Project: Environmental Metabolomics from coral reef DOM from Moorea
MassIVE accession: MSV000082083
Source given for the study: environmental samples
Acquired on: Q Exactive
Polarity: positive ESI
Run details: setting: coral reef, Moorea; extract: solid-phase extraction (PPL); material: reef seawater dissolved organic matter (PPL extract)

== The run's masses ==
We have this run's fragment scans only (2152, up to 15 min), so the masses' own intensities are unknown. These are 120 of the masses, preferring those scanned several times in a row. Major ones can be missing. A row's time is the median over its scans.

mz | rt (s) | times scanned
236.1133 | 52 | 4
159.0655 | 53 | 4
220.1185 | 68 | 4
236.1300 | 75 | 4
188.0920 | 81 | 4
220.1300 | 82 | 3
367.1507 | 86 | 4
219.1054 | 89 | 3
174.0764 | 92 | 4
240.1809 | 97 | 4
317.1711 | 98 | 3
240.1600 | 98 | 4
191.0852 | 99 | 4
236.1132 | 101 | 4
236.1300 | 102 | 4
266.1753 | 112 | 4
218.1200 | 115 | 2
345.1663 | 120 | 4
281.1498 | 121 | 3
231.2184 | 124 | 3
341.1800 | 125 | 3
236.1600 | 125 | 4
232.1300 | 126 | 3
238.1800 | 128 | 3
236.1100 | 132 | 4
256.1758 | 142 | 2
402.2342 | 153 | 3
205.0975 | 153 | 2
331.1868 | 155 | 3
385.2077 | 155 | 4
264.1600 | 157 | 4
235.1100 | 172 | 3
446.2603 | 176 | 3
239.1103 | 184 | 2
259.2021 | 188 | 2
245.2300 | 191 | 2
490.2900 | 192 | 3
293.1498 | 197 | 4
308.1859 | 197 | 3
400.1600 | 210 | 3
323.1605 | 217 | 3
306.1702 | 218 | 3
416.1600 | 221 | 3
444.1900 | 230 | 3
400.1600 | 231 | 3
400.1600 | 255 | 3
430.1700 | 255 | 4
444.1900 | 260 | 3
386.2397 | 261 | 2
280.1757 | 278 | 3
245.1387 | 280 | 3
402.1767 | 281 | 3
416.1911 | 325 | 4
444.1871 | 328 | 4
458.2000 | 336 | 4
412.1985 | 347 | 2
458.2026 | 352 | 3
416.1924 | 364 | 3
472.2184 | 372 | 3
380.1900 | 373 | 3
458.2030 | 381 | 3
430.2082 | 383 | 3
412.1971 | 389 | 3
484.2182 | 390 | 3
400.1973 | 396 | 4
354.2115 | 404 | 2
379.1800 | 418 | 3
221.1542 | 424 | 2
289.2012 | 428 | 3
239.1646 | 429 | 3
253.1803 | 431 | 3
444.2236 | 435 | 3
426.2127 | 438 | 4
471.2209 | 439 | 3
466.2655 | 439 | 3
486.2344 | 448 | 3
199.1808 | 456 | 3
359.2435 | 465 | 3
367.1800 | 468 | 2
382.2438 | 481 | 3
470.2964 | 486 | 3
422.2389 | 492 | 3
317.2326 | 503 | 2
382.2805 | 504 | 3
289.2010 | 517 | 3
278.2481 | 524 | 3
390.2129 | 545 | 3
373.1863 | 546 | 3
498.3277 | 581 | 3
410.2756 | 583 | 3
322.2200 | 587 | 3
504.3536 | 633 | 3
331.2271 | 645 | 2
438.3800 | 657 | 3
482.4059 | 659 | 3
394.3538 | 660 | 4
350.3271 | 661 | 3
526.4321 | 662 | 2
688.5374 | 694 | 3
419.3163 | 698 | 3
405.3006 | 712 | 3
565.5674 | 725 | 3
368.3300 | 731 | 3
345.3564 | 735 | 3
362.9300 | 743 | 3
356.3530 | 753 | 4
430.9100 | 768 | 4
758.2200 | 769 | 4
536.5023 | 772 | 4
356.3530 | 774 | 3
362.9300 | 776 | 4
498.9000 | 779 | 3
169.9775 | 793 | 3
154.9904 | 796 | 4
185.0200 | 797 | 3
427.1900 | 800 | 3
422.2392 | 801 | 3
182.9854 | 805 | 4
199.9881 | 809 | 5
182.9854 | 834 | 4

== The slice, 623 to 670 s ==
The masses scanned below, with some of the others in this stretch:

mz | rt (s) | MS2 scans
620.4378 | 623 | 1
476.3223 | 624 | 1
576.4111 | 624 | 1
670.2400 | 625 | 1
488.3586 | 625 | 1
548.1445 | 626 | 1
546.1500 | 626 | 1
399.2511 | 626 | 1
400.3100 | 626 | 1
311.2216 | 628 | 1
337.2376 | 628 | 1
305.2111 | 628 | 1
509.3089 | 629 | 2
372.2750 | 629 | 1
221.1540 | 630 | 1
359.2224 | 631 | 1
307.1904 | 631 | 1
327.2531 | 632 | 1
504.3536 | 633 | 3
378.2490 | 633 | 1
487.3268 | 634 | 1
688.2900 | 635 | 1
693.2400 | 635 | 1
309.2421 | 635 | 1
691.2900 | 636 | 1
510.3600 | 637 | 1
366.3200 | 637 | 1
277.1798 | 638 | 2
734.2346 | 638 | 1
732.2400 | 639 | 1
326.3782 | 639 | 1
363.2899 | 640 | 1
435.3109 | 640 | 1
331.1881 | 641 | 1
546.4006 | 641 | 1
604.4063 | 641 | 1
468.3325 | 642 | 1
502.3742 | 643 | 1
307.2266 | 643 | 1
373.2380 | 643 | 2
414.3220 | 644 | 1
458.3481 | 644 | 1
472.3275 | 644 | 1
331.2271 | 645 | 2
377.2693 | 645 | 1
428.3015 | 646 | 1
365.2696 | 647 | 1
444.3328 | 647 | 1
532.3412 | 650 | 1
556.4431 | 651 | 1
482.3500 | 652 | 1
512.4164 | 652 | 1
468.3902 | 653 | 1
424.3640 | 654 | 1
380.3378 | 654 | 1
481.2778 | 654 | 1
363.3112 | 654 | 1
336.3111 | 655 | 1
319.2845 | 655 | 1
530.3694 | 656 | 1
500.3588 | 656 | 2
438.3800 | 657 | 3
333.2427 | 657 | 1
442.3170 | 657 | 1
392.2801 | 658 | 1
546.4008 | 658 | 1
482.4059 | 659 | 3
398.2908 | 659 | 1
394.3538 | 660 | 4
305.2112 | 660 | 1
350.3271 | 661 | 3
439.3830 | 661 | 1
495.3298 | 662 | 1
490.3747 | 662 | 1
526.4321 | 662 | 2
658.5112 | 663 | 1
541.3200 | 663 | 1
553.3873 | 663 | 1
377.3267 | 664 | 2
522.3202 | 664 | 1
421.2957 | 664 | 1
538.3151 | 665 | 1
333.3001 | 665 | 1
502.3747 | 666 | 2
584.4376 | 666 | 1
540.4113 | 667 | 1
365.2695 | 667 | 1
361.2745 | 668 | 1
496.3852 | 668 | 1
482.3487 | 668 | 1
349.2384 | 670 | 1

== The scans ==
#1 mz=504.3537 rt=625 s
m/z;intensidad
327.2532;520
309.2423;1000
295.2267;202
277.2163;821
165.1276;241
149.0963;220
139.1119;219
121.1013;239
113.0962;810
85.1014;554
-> C26H50NO8+; most likely C26H46O8 as [M+NH4]+. No structure assigned. Confidence 0.87.
Peak assignments:
m/z 327.2532 C19H35O4+
m/z 309.2423 C19H33O3+
m/z 295.2267 C18H31O3+
m/z 277.2163 C18H29O2+
m/z 165.1276 C11H17O+
m/z 149.0963 C10H13O+
m/z 139.1119 C9H15O+
m/z 121.1013 C9H13+
m/z 113.0962 C7H13O+
m/z 85.1014 C6H13+

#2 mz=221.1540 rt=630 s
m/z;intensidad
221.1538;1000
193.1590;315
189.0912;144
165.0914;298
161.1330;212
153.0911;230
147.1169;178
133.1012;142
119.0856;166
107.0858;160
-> C14H21O2+; most likely C14H20O2 as [M+H]+. No structure assigned. Confidence 0.91.
Peak assignments:
m/z 221.1538 C14H21O2+ (precursor)
m/z 193.1590 C13H21O+ loss of CO
m/z 165.0914 C10H13O2+ loss of C4H8
m/z 161.1330 C12H17+ loss of C2H4O2
m/z 153.0911 C9H13O2+ loss of C5H8
m/z 147.1169 C11H15+ loss of C3H6O2
m/z 133.1012 C10H13+ loss of C4H8O2
m/z 119.0856 C9H11+
m/z 107.0858 C8H11+

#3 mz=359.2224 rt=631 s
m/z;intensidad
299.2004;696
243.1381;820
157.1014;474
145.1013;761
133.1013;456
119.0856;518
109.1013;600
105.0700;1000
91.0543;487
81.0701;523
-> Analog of 9-hydroxy-1,4a-dimethyl-7-propan-2-yl-2,3,4,9,10,10a-hexahydrophenanthrene-1-carboxylic acid (CC(C)c1ccc2c(c1)C(O)CC1C(C)(C(=O)O)CCCC21C); mass difference +42.0106, +C2H2O. That gives C22H30O4 ([M+H]+). The formula is firmer than the structure.
Peak assignments:
m/z 157.1014 C12H13+
m/z 145.1013 C11H13+
m/z 133.1013 C10H13+
m/z 119.0856 C9H11+
m/z 109.1013 C8H13+
m/z 105.0700 C8H9+
m/z 91.0543 C7H7+
m/z 81.0701 C6H9+

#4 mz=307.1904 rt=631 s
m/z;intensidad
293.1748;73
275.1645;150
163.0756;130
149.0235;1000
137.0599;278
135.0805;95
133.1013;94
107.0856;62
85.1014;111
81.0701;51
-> Tentative composition C18H27O4+. Confidence 0.84.
Peak assignments:
m/z 293.1748 C17H25O4+ loss of CH2
m/z 275.1645 C17H23O3+ loss of CH4O
m/z 163.0756 C10H11O2+
m/z 149.0235 C8H5O3+
m/z 137.0599 C8H9O2+
m/z 135.0805 C9H11O+
m/z 133.1013 C10H13+
m/z 107.0856 C8H11+
m/z 85.1014 C6H13+
m/z 81.0701 C6H9+

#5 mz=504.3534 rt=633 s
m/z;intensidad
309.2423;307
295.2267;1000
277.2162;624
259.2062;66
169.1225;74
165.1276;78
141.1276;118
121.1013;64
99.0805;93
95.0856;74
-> C26H50NO8+; most likely C26H46O8 as [M+NH4]+. No structure assigned. Confidence 0.85.
Peak assignments:
m/z 309.2423 C19H33O3+
m/z 295.2267 C18H31O3+
m/z 277.2162 C18H29O2+
m/z 259.2062 C18H27O+
m/z 169.1225 C10H17O2+
m/z 165.1276 C11H17O+
m/z 141.1276 C9H17O+
m/z 121.1013 C9H13+
m/z 99.0805 C6H11O+
m/z 95.0856 C7H11+

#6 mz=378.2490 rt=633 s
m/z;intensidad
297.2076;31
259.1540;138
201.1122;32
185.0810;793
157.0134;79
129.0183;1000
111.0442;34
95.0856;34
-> [M+NH4]+ of C18H32O7; best candidate, uncertain: Tributyl citrate, CCCCOC(=O)CC(O)(CC(=O)OCCCC)C(=O)OCCCC. Confidence 0.59. Likely class: Carboxylic acids and derivatives.
Chance of each structure for C18H32O7 [M+NH4]+:
Tributyl citrate, CCCCOC(=O)CC(O)(CC(=O)OCCCC)C(=O)OCCCC: 0.59
tris(2-methylpropyl) 2-hydroxypropane-1,2,3-tricarboxylate, CC(C)COC(=O)CC(O)(CC(=O)OCC(C)C)C(=O)OCC(C)C: 0.10
CCCCOC(=O)CC(O)(CC(=O)OCC(C)C)C(=O)OCC(C)C: 0.04
none of these: 0.27
Peak assignments:
m/z 259.1540 C13H23O5+
m/z 185.0810 C9H13O4+
m/z 157.0134 C6H5O5+
m/z 129.0183 C5H5O4+

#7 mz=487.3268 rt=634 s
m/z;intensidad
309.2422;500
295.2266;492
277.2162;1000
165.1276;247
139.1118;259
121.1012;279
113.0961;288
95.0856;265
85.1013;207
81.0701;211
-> Appears at about the same time as scan 1, and the two masses fit one molecule, C26H46O8, as [M+NH4]+ there and [M+H]+ here. That would make the ion C26H47O8+.
Peak assignments:
m/z 309.2422 C19H33O3+
m/z 295.2266 C18H31O3+
m/z 277.2162 C18H29O2+
m/z 165.1276 C11H17O+
m/z 139.1118 C9H15O+
m/z 121.1012 C9H13+
m/z 113.0961 C7H13O+
m/z 95.0856 C7H11+
m/z 85.1013 C6H13+
m/z 81.0701 C6H9+

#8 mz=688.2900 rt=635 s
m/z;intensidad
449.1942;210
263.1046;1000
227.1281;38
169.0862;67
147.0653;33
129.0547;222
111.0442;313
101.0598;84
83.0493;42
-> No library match. No formula scored well. Small ions: 169.0862 C9H13O3+, 129.0547 C6H9O3+, 111.0442 C6H7O2+, 101.0598 C5H9O2+.

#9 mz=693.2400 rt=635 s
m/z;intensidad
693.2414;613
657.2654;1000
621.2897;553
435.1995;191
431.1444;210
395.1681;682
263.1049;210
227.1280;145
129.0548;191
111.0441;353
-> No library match. No formula scored well. Small ions: 129.0548 C6H9O3+, 111.0441 C6H7O2+.

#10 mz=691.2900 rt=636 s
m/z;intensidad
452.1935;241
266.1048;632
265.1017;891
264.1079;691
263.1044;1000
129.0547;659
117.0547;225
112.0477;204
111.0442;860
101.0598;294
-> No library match. No formula scored well. Small ions: 129.0547 C6H9O3+, 117.0547 C5H9O3+, 111.0442 C6H7O2+, 101.0598 C5H9O2+.

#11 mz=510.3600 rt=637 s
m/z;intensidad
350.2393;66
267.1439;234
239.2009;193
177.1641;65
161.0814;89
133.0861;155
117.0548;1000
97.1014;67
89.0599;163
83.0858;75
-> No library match. No formula scored well. Small ions: 161.0814 C7H13O4+, 133.0861 C6H13O3+, 117.0548 C5H9O3+, 97.1014 C7H13+, 89.0599 C4H9O2+, 83.0858 C6H11+. Commonly read as 133.0861 (polyethylene glycol unit), 89.0599 (polyethylene glycol unit), though other structures fit.

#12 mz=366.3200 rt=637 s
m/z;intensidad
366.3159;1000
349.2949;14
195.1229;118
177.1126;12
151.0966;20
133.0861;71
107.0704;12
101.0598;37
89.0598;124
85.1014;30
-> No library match. No formula scored well. Small ions: 151.0966 C6H15O4+, 133.0861 C6H13O3+, 107.0704 C4H11O3+, 101.0598 C5H9O2+, 89.0598 C4H9O2+, 85.1014 C6H13+. Commonly read as 133.0861 (polyethylene glycol unit), 89.0598 (polyethylene glycol unit), though other structures fit.

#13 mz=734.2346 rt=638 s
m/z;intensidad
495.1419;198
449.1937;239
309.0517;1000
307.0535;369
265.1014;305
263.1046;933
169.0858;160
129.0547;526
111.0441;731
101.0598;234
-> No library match. No formula scored well. Small ions: 129.0547 C6H9O3+, 111.0441 C6H7O2+, 101.0598 C5H9O2+.

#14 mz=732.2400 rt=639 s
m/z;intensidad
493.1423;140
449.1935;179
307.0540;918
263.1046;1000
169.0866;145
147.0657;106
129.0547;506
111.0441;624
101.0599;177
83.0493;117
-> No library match. No formula scored well. Small ions: 169.0866 C9H13O3+, 147.0657 C6H11O4+, 129.0547 C6H9O3+, 111.0441 C6H7O2+, 101.0599 C5H9O2+, 83.0493 C5H7O+.

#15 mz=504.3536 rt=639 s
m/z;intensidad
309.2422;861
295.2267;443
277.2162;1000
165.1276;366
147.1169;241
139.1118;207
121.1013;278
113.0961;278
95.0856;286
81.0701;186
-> C26H50NO8+; most likely C26H46O8 as [M+NH4]+. No structure assigned. Confidence 0.88.
Peak assignments:
m/z 309.2422 C19H33O3+
m/z 295.2267 C18H31O3+
m/z 277.2162 C18H29O2+
m/z 165.1276 C11H17O+
m/z 147.1169 C11H15+
m/z 139.1118 C9H15O+
m/z 121.1013 C9H13+
m/z 113.0961 C7H13O+
m/z 95.0856 C7H11+
m/z 81.0701 C6H9+

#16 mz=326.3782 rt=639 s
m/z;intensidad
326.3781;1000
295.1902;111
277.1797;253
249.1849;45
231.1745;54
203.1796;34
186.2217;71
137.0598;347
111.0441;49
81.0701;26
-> Tentative composition C22H48N+. This spectrum alone may not be enough to confirm it.

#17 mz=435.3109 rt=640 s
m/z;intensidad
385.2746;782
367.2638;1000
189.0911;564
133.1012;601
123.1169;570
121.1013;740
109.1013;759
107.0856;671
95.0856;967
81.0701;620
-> The ion is C26H43O5+. Confidence 1.00.
Peak assignments:
m/z 385.2746 C25H37O3+
m/z 367.2638 C25H35O2+
m/z 189.0911 C12H13O2+
m/z 133.1012 C10H13+
m/z 123.1169 C9H15+
m/z 121.1013 C9H13+
m/z 109.1013 C8H13+
m/z 107.0856 C8H11+
m/z 95.0856 C7H11+
m/z 81.0701 C6H9+

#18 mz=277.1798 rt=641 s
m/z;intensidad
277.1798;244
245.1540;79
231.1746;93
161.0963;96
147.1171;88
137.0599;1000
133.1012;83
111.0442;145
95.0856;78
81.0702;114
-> The ion is C17H25O3+. Confidence 1.00.
Peak assignments:
m/z 277.1798 C17H25O3+ (precursor)
m/z 245.1540 C16H21O2+ loss of CH4O
m/z 231.1746 C16H23O+ loss of CH2O2
m/z 161.0963 C11H13O+
m/z 147.1171 C11H15+
m/z 137.0599 C8H9O2+
m/z 133.1012 C10H13+
m/z 111.0442 C6H7O2+
m/z 95.0856 C7H11+
m/z 81.0702 C6H9+

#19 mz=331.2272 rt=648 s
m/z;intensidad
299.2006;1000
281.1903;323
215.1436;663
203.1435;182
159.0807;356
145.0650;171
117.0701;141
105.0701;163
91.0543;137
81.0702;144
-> [M+H]+ of C21H30O3; a weak lead is CCCCCC=CC=C1C=CC(=O)C1CC=CCCCC(=O)OC or something close to it. Confidence 0.51.
Chance of each structure for C21H30O3 [M+H]+:
CCCCCC=CC=C1C=CC(=O)C1CC=CCCCC(=O)OC: 0.13
none of these: 0.87
Peak assignments:
m/z 299.2006 C20H27O2+ loss of CH4O
m/z 281.1903 C20H25O+
m/z 215.1436 C15H19O+
m/z 203.1435 C14H19O+
m/z 159.0807 C11H11O+
m/z 145.0650 C10H9O+
m/z 117.0701 C9H9+
m/z 105.0701 C8H9+
m/z 91.0543 C7H7+
m/z 81.0702 C6H9+

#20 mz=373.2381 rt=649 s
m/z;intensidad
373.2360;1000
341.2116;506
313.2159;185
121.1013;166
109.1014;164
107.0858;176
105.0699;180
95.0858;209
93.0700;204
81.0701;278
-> The ion is C23H33O4+. Confidence 0.99.
Peak assignments:
m/z 373.2360 C23H33O4+ (precursor)
m/z 341.2116 C22H29O3+ loss of CH4O
m/z 313.2159 C21H29O2+ loss of C2H4O2
m/z 121.1013 C9H13+
m/z 109.1014 C8H13+
m/z 107.0858 C8H11+
m/z 105.0699 C8H9+
m/z 95.0858 C7H11+
m/z 93.0700 C7H9+
m/z 81.0701 C6H9+

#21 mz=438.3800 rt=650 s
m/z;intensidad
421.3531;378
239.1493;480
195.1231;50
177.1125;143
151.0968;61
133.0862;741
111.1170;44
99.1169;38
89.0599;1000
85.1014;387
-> C23H52NO6+; most likely C23H48O6 as [M+NH4]+. No structure assigned. Confidence 0.99. Likely class: Organooxygen compounds.
Peak assignments:
m/z 421.3531 C23H49O6+ loss of NH3
m/z 239.1493 C10H23O6+
m/z 195.1231 C8H19O5+
m/z 151.0968 C6H15O4+
m/z 111.1170 C8H15+
m/z 85.1014 C6H13+

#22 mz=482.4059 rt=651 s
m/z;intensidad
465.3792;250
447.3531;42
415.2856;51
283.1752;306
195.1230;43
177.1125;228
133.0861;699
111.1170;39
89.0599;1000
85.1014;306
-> C25H56NO7+; most likely C25H52O7 as [M+NH4]+. No structure assigned. Confidence 0.98. Likely class: Organooxygen compounds.
Peak assignments:
m/z 465.3792 C25H53O7+ loss of NH3
m/z 283.1752 C12H27O7+
m/z 195.1230 C8H19O5+
m/z 85.1014 C6H13+

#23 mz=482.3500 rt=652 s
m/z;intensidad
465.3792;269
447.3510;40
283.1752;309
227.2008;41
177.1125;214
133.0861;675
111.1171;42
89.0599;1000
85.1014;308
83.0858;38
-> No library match. No formula scored well. Small ions: 133.0861 C6H13O3+, 89.0599 C4H9O2+, 85.1014 C6H13+. Commonly read as 133.0861 (polyethylene glycol unit), 89.0599 (polyethylene glycol unit), though other structures fit.

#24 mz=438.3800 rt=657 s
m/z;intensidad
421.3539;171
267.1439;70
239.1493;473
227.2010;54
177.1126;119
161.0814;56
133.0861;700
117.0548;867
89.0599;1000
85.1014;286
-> C23H52NO6+; most likely C23H48O6 as [M+NH4]+. No structure assigned. Confidence 0.97. Likely class: Organooxygen compounds.
Peak assignments:
m/z 421.3539 C23H49O6+ loss of NH3
m/z 239.1493 C10H23O6+
m/z 227.2010 C14H27O2+
m/z 161.0814 C7H13O4+
m/z 117.0548 C5H9O3+
m/z 85.1014 C6H13+

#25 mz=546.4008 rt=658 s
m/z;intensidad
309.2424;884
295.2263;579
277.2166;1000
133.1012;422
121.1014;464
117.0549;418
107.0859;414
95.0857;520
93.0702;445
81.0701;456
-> C29H56NO8+; most likely C29H52O8 as [M+NH4]+. No structure assigned. Confidence 0.92.
Peak assignments:
m/z 309.2424 C19H33O3+
m/z 295.2263 C18H31O3+
m/z 277.2166 C18H29O2+
m/z 133.1012 C10H13+
m/z 121.1014 C9H13+
m/z 117.0549 C5H9O3+
m/z 107.0859 C8H11+
m/z 95.0857 C7H11+
m/z 93.0702 C7H9+
m/z 81.0701 C6H9+

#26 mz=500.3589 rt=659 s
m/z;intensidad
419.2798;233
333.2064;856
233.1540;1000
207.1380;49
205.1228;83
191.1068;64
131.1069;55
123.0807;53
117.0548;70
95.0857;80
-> Tentative composition C27H50NO7+. This scan alone may not settle the call. Confidence 0.87.
Peak assignments:
m/z 419.2798 C25H39O5+
m/z 233.1540 C15H21O2+
m/z 207.1380 C13H19O2+
m/z 205.1228 C13H17O2+
m/z 191.1068 C12H15O2+
m/z 131.1069 C7H15O2+
m/z 123.0807 C8H11O+
m/z 117.0548 C5H9O3+
m/z 95.0857 C7H11+

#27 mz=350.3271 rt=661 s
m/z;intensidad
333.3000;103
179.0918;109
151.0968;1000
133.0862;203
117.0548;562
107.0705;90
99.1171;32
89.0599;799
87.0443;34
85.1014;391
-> C19H44NO4+; most likely C19H40O4 as [M+NH4]+. No structure assigned. Confidence 0.99. Likely class: Organooxygen compounds.
Chance of each structure for C19H40O4 [M+NH4]+:
2-[2-(2-tridecoxyethoxy)ethoxy]ethanol, CCCCCCCCCCCCCOCCOCCOCCO: 0.48
none of these: 0.52
Peak assignments:
m/z 333.3000 C19H41O4+ loss of NH3
m/z 151.0968 C6H15O4+
m/z 117.0548 C5H9O3+
m/z 107.0705 C4H11O3+
m/z 85.1014 C6H13+

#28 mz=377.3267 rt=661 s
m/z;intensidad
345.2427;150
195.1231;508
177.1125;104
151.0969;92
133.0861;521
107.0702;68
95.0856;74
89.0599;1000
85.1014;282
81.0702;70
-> [M+H]+ of C21H44O5; a weak lead is 2-[2-[2-(2-tridecoxyethoxy)ethoxy]ethoxy]ethanol, CCCCCCCCCCCCCOCCOCCOCCOCCO or something close to it. Confidence 0.60. Likely class: Organooxygen compounds.
Peak assignments:
m/z 195.1231 C8H19O5+
m/z 151.0969 C6H15O4+
m/z 107.0702 C4H11O3+
m/z 95.0856 C7H11+
m/z 85.1014 C6H13+
m/z 81.0702 C6H9+

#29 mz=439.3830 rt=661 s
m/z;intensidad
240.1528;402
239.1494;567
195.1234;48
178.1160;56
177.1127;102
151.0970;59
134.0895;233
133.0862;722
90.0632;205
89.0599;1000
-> Tentative composition C23H52NO6+. What was isolated is the M+1 isotope of that ion. Confidence 0.64.

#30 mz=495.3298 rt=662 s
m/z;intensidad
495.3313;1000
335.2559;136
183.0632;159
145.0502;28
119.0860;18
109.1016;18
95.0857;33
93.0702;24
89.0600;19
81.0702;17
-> C26H48NaO7+; most likely C26H48O7 as [M+Na]+. No structure assigned. Confidence 0.85.
Peak assignments:
m/z 495.3313 C26H48NaO7+ (precursor)
m/z 335.2559 C19H36NaO3+
m/z 183.0632 C7H12NaO4+
m/z 145.0502 C6H9O4+
m/z 119.0860 C9H11+
m/z 109.1016 C8H13+
m/z 95.0857 C7H11+
m/z 93.0702 C7H9+
m/z 81.0702 C6H9+

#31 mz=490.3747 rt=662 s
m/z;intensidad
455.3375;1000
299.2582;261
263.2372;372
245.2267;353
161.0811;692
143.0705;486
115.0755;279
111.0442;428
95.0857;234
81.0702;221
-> Appears at about the same time as scan 30, and the two masses fit one molecule, C26H48O7, as [M+Na]+ there and [M+NH4]+ here. [M+NH4]+ of C26H48O7; a weak lead is CCCCCCCCC(O)C(CCCCCCCC(=O)OCC)OC(=O)CCCCC(=O)O or something close to it. Confidence 0.50.
Peak assignments:
m/z 455.3375 C26H47O6+ loss of H2O + NH3
m/z 299.2582 C18H35O3+
m/z 263.2372 C18H31O+
m/z 245.2267 C18H29+
m/z 161.0811 C7H13O4+
m/z 143.0705 C7H11O3+
m/z 115.0755 C6H11O2+
m/z 111.0442 C6H7O2+
m/z 95.0857 C7H11+
m/z 81.0702 C6H9+

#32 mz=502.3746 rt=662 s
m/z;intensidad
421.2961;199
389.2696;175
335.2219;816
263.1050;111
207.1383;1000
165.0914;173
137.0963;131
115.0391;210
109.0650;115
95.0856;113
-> C27H52NO7+; most likely C27H48O7 as [M+NH4]+. No structure assigned. This scan alone may not settle the call. Confidence 0.79.
Peak assignments:
m/z 421.2961 C25H41O5+
m/z 389.2696 C24H37O4+
m/z 207.1383 C13H19O2+
m/z 165.0914 C10H13O2+
m/z 137.0963 C9H13O+
m/z 115.0391 C5H7O3+
m/z 109.0650 C7H9O+
m/z 95.0856 C7H11+

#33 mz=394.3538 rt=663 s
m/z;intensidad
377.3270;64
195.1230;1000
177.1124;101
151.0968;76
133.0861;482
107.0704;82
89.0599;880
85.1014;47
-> Comes out with scan 28, and the two masses fit one molecule, C21H44O5, as [M+H]+ there and [M+NH4]+ here. That would make the ion C21H48NO5+.
Chance of each structure for C21H44O5 [M+NH4]+:
2-[2-[2-(2-tridecoxyethoxy)ethoxy]ethoxy]ethanol, CCCCCCCCCCCCCOCCOCCOCCOCCO: 0.13
2-[2-[2-(2-tridecan-7-yloxyethoxy)ethoxy]ethoxy]ethanol, CCCCCCC(CCCCCC)OCCOCCOCCOCCO: 0.06
CCCCCCCCCCCC(C)OCCOCCOCCOCCO (in silico): 0.04
none of these: 0.77
Peak assignments:
m/z 377.3270 C21H45O5+ loss of NH3
m/z 195.1230 C8H19O5+
m/z 151.0968 C6H15O4+
m/z 107.0704 C4H11O3+
m/z 85.1014 C6H13+

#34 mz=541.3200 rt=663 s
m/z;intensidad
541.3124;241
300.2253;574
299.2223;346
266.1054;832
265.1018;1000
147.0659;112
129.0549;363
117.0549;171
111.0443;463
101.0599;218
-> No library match. No formula scored well. Small ions: 147.0659 C6H11O4+, 129.0549 C6H9O3+, 117.0549 C5H9O3+, 111.0443 C6H7O2+, 101.0599 C5H9O2+.

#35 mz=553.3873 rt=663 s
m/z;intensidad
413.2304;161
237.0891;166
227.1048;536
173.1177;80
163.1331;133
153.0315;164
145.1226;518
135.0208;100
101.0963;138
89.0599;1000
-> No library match. Candidate ion formulas, none certain: C28H58O8P+ 0.29; C33H54NaO5+ 0.09. Small ions: 173.1177 C9H17O3+, 163.1331 C8H19O3+, 145.1226 C8H17O2+, 101.0963 C6H13O+, 89.0599 C4H9O2+. Commonly read as 89.0599 (polyethylene glycol unit), though other structures fit.

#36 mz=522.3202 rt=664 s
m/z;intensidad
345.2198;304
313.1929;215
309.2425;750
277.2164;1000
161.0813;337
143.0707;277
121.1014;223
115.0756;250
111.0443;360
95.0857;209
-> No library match. Candidate ion formulas, none certain: C25H49NO8P+ 0.41. Small ions: 161.0813 C7H13O4+, 143.0707 C7H11O3+, 121.1014 C9H13+, 115.0756 C6H11O2+, 111.0443 C6H7O2+, 95.0857 C7H11+.

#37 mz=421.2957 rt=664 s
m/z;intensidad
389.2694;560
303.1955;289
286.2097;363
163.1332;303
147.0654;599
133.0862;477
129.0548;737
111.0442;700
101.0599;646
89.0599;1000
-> Tentative composition C25H41O5+. Confidence 0.61.
Peak assignments:
m/z 389.2694 C24H37O4+ loss of CH4O
m/z 303.1955 C19H27O3+
m/z 163.1332 C8H19O3+
m/z 147.0654 C6H11O4+
m/z 129.0548 C6H9O3+
m/z 111.0442 C6H7O2+
m/z 101.0599 C5H9O2+

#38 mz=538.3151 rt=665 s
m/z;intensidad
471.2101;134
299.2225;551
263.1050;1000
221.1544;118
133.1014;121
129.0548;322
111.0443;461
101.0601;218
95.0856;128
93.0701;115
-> Tentative composition C30H45NNaO6+. Another ion of the same compound would help confirm this. Confidence 0.87.
Peak assignments:
m/z 299.2225 C17H31O4+
m/z 263.1050 C16H16NaO2+
m/z 221.1544 C14H21O2+
m/z 133.1014 C10H13+
m/z 129.0548 C6H9O3+
m/z 111.0443 C6H7O2+
m/z 101.0601 C5H9O2+
m/z 95.0856 C7H11+
m/z 93.0701 C7H9+

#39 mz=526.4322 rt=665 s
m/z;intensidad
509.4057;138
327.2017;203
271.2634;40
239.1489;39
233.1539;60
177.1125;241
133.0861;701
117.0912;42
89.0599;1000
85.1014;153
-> C27H60NO8+; most likely C27H56O8 as [M+NH4]+. No structure assigned. Confidence 0.96. Likely class: Organooxygen compounds.
Chance of each structure for C27H56O8 [M+NH4]+:
CCCCCCCCCCCCCOCCOCCOCCOCCOCCOCCOCCO: 0.19
CCCCCCCCCCCC(C)OCCOCCOCCOCCOCCOCCOCCO (in silico): 0.10
none of these: 0.71
Peak assignments:
m/z 509.4057 C27H57O8+ loss of NH3
m/z 327.2017 C14H31O8+
m/z 233.1539 C15H21O2+
m/z 117.0912 C6H13O2+
m/z 85.1014 C6H13+

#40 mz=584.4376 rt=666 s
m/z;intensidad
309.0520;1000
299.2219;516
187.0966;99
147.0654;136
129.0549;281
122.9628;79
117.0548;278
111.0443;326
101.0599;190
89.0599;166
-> C29H62NO10+; most likely C29H58O10 as [M+NH4]+. No structure assigned. This scan alone may not settle the call. Confidence 0.76.
Chance of each structure for C29H58O10 [M+NH4]+:
CCCCCCCCCCCCCOCCOCCOCCOCCOCCOCCOCCOCC(=O)O: 0.29
none of these: 0.71
Peak assignments:
m/z 299.2219 C17H31O4+
m/z 187.0966 C9H15O4+
m/z 147.0654 C6H11O4+
m/z 129.0549 C6H9O3+
m/z 117.0548 C5H9O3+
m/z 111.0443 C6H7O2+
m/z 101.0599 C5H9O2+
m/z 89.0599 C4H9O2+

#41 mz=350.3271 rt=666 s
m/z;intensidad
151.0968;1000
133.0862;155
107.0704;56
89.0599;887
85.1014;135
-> C19H44NO4+; most likely C19H40O4 as [M+NH4]+. No structure assigned. Confidence 0.94. Likely class: Organooxygen compounds.
Chance of each structure for C19H40O4 [M+NH4]+:
2-[2-(2-tridecoxyethoxy)ethoxy]ethanol, CCCCCCCCCCCCCOCCOCCOCCO: 0.50
2-[2-(2-tridecan-2-yloxyethoxy)ethoxy]ethanol, CCCCCCCCCCCC(C)OCCOCCOCCO: 0.09
none of these: 0.41
Peak assignments:
m/z 151.0968 C6H15O4+
m/z 107.0704 C4H11O3+
m/z 85.1014 C6H13+

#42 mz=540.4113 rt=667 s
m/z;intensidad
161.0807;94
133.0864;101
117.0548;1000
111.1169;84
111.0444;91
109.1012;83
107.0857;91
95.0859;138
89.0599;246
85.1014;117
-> [M+NH4]+ of C27H54O9; a weak lead is CCCCCCCCCCCCOCCOCCOCCOCCOCCOCCOCC(=O)OC or something close to it. Confidence 0.51. Likely class: Carboxylic acids and derivatives.
Peak assignments:
m/z 161.0807 C7H13O4+
m/z 133.0864 C6H13O3+
m/z 117.0548 C5H9O3+
m/z 111.1169 C8H15+
m/z 111.0444 C6H7O2+
m/z 109.1012 C8H13+
m/z 107.0857 C8H11+
m/z 95.0859 C7H11+
m/z 89.0599 C4H9O2+
m/z 85.1014 C6H13+

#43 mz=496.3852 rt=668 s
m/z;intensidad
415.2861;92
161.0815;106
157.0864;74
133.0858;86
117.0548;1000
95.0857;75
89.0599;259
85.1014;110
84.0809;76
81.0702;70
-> [M+NH4]+ of C25H50O8; a weak lead is CCCCCCCCCCCCOCCOCCOCCOCCOCCOCC(=O)OC or something close to it. Confidence 0.50.
Chance of each structure for C25H50O8 [M+NH4]+:
CCCCCCCCCCCCOCCOCCOCCOCCOCCOCC(=O)OC: 0.27
none of these: 0.73
Peak assignments:
m/z 161.0815 C7H13O4+
m/z 157.0864 C8H13O3+
m/z 133.0858 C6H13O3+
m/z 117.0548 C5H9O3+
m/z 95.0857 C7H11+
m/z 89.0599 C4H9O2+
m/z 85.1014 C6H13+
m/z 81.0702 C6H9+

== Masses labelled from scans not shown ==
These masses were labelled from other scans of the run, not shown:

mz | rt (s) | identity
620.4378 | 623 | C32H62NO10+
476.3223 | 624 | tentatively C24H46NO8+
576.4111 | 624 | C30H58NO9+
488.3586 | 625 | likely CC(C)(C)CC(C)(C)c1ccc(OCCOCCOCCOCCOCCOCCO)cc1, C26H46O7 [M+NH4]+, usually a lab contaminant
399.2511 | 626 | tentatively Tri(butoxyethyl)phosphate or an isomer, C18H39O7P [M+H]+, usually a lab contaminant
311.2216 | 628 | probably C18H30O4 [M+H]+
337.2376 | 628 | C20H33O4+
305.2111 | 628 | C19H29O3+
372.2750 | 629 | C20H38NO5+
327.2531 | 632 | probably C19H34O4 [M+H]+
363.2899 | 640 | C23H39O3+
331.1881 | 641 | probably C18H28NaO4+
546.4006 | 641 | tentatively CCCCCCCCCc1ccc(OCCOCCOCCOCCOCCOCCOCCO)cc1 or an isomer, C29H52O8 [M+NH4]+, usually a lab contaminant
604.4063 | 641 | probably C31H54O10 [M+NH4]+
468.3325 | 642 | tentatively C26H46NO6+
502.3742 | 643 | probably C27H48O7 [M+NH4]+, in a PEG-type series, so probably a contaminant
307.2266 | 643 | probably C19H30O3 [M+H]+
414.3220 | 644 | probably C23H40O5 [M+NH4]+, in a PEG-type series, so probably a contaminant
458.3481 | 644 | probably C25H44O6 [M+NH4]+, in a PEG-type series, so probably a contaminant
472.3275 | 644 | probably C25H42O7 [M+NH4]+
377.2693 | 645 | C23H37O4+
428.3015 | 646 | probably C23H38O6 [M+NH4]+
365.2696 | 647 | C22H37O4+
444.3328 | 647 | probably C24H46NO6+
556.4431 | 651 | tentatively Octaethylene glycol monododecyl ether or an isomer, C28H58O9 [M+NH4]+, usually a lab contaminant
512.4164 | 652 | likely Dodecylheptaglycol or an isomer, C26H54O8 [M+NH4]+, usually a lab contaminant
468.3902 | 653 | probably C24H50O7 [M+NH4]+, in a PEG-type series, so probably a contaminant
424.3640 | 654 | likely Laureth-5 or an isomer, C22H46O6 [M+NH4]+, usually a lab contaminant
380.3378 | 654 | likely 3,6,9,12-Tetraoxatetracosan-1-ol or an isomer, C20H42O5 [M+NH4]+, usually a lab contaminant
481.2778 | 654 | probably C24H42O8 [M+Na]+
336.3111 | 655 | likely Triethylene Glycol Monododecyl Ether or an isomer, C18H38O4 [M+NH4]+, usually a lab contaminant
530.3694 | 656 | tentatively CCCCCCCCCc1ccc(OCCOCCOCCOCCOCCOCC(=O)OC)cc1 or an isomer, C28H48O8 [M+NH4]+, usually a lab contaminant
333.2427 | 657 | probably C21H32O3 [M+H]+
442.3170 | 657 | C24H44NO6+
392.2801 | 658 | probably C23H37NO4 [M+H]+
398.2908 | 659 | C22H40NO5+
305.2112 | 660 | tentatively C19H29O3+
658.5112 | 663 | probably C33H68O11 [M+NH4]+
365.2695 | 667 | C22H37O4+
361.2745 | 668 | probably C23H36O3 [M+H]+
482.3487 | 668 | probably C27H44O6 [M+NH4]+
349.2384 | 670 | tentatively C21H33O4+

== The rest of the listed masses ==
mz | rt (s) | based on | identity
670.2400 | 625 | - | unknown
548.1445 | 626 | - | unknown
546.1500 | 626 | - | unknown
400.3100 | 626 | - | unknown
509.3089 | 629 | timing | probably [M+Na]+ of the molecule that gives 504.3536 (C26H46O8)
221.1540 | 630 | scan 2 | probably C14H20O2 [M+H]+
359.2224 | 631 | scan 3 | probably C22H30O4 [M+H]+
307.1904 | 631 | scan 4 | tentatively C18H27O4+
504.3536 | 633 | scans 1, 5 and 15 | probably C26H46O8 [M+NH4]+
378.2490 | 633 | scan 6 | tentatively Tributyl citrate, C18H32O7 [M+NH4]+, usually a lab contaminant
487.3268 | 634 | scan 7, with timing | probably [M+H]+ of the molecule that gives 504.3536 (C26H46O8)
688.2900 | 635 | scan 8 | unknown
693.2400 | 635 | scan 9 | unknown
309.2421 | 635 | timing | probably [M+H-H2O]+ of the molecule that gives 327.2531 (C19H34O4)
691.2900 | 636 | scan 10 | unknown
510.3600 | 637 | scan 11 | unknown
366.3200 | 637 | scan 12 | unknown
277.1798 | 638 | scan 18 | C17H25O3+
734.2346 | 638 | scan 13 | unknown
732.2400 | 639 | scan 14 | unknown
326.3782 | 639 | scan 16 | tentatively C22H48N+
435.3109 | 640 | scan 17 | C26H43O5+
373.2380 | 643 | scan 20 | C23H33O4+
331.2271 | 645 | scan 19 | tentatively CCCCCC=CC=C1C=CC(=O)C1CC=CCCCC(=O)OC or an isomer, C21H30O3 [M+H]+
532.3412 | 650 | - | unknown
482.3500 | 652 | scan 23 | unknown
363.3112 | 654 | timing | probably [M+H]+ of the molecule that gives 380.3378 (likely 3,6,9,12-Tetraoxatetracosan-1-ol or an isomer), usually a lab contaminant
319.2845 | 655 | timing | probably [M+H]+ of the molecule that gives 336.3111 (likely Triethylene Glycol Monododecyl Ether or an isomer), usually a lab contaminant
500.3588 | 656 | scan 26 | tentatively C27H50NO7+
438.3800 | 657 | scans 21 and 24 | probably C23H48O6 [M+NH4]+, in a PEG-type series, so probably a contaminant
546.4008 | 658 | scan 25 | probably C29H52O8 [M+NH4]+, in a PEG-type series, so probably a contaminant
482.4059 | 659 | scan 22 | probably C25H52O7 [M+NH4]+, in a PEG-type series, so probably a contaminant
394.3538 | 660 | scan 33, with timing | probably [M+NH4]+ of the molecule that gives 377.3267 (C21H44O5), usually a lab contaminant
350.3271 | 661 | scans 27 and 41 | probably C19H40O4 [M+NH4]+, in a PEG-type series, so probably a contaminant
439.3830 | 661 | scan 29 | perhaps an isotope peak of C23H52NO6+
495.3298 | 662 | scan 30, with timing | probably [M+Na]+ of the molecule that gives 490.3747 (C26H48O7)
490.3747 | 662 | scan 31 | tentatively CCCCCCCCC(O)C(CCCCCCCC(=O)OCC)OC(=O)CCCCC(=O)O or an isomer, C26H48O7 [M+NH4]+
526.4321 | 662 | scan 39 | probably C27H56O8 [M+NH4]+, in a PEG-type series, so probably a contaminant
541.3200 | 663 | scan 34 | unknown
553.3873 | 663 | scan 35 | unknown
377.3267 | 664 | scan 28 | tentatively 2-[2-[2-(2-tridecoxyethoxy)ethoxy]ethoxy]ethanol or an isomer, C21H44O5 [M+H]+, usually a lab contaminant
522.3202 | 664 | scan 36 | unknown
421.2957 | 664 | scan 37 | tentatively C25H41O5+
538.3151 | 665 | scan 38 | tentatively C30H45NNaO6+
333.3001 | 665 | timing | probably [M+H]+ of the molecule that gives 350.3271 (C19H40O4), in a PEG-type series, so probably a contaminant
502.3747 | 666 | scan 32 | probably C27H48O7 [M+NH4]+, in a PEG-type series, so probably a contaminant
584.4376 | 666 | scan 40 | probably C29H58O10 [M+NH4]+
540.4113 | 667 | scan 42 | tentatively CCCCCCCCCCCCOCCOCCOCCOCCOCCOCCOCC(=O)OC or an isomer, C27H54O9 [M+NH4]+, usually a lab contaminant
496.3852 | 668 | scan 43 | tentatively CCCCCCCCCCCCOCCOCCOCCOCCOCCOCC(=O)OC or an isomer, C25H50O8 [M+NH4]+, usually a lab contaminant

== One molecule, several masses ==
- At 632 s, 2 masses probably come from one molecule, C19H34O4: 327.2531 [M+H]+ and 309.2421 [M+H-H2O]+.
- At 633 s, 3 masses probably come from one molecule, C26H46O8: 504.3536 [M+NH4]+, 487.3268 [M+H]+ and 509.3089 [M+Na]+.
- At 654 s, 2 masses probably come from one molecule, likely 3,6,9,12-Tetraoxatetracosan-1-ol or an isomer (C20H42O5), usually a lab contaminant: 380.3378 [M+NH4]+ and 363.3112 [M+H]+.
- At 655 s, 2 masses probably come from one molecule, likely Triethylene Glycol Monododecyl Ether or an isomer (C18H38O4), usually a lab contaminant: 336.3111 [M+NH4]+ and 319.2845 [M+H]+.
- At 661 s, 2 masses probably come from one molecule, C19H40O4, in a PEG-type series, so probably a contaminant: 350.3271 [M+NH4]+ and 333.3001 [M+H]+.
- At 662 s, 2 masses probably come from one molecule, tentatively CCCCCCCCC(O)C(CCCCCCCC(=O)OCC)OC(=O)CCCCC(=O)O or an isomer (C26H48O7): 490.3747 [M+NH4]+ and 495.3298 [M+Na]+.
- At 664 s, 2 masses probably come from one molecule, tentatively 2-[2-[2-(2-tridecoxyethoxy)ethoxy]ethoxy]ethanol or an isomer (C21H44O5), usually a lab contaminant: 377.3267 [M+H]+ and 394.3538 [M+NH4]+.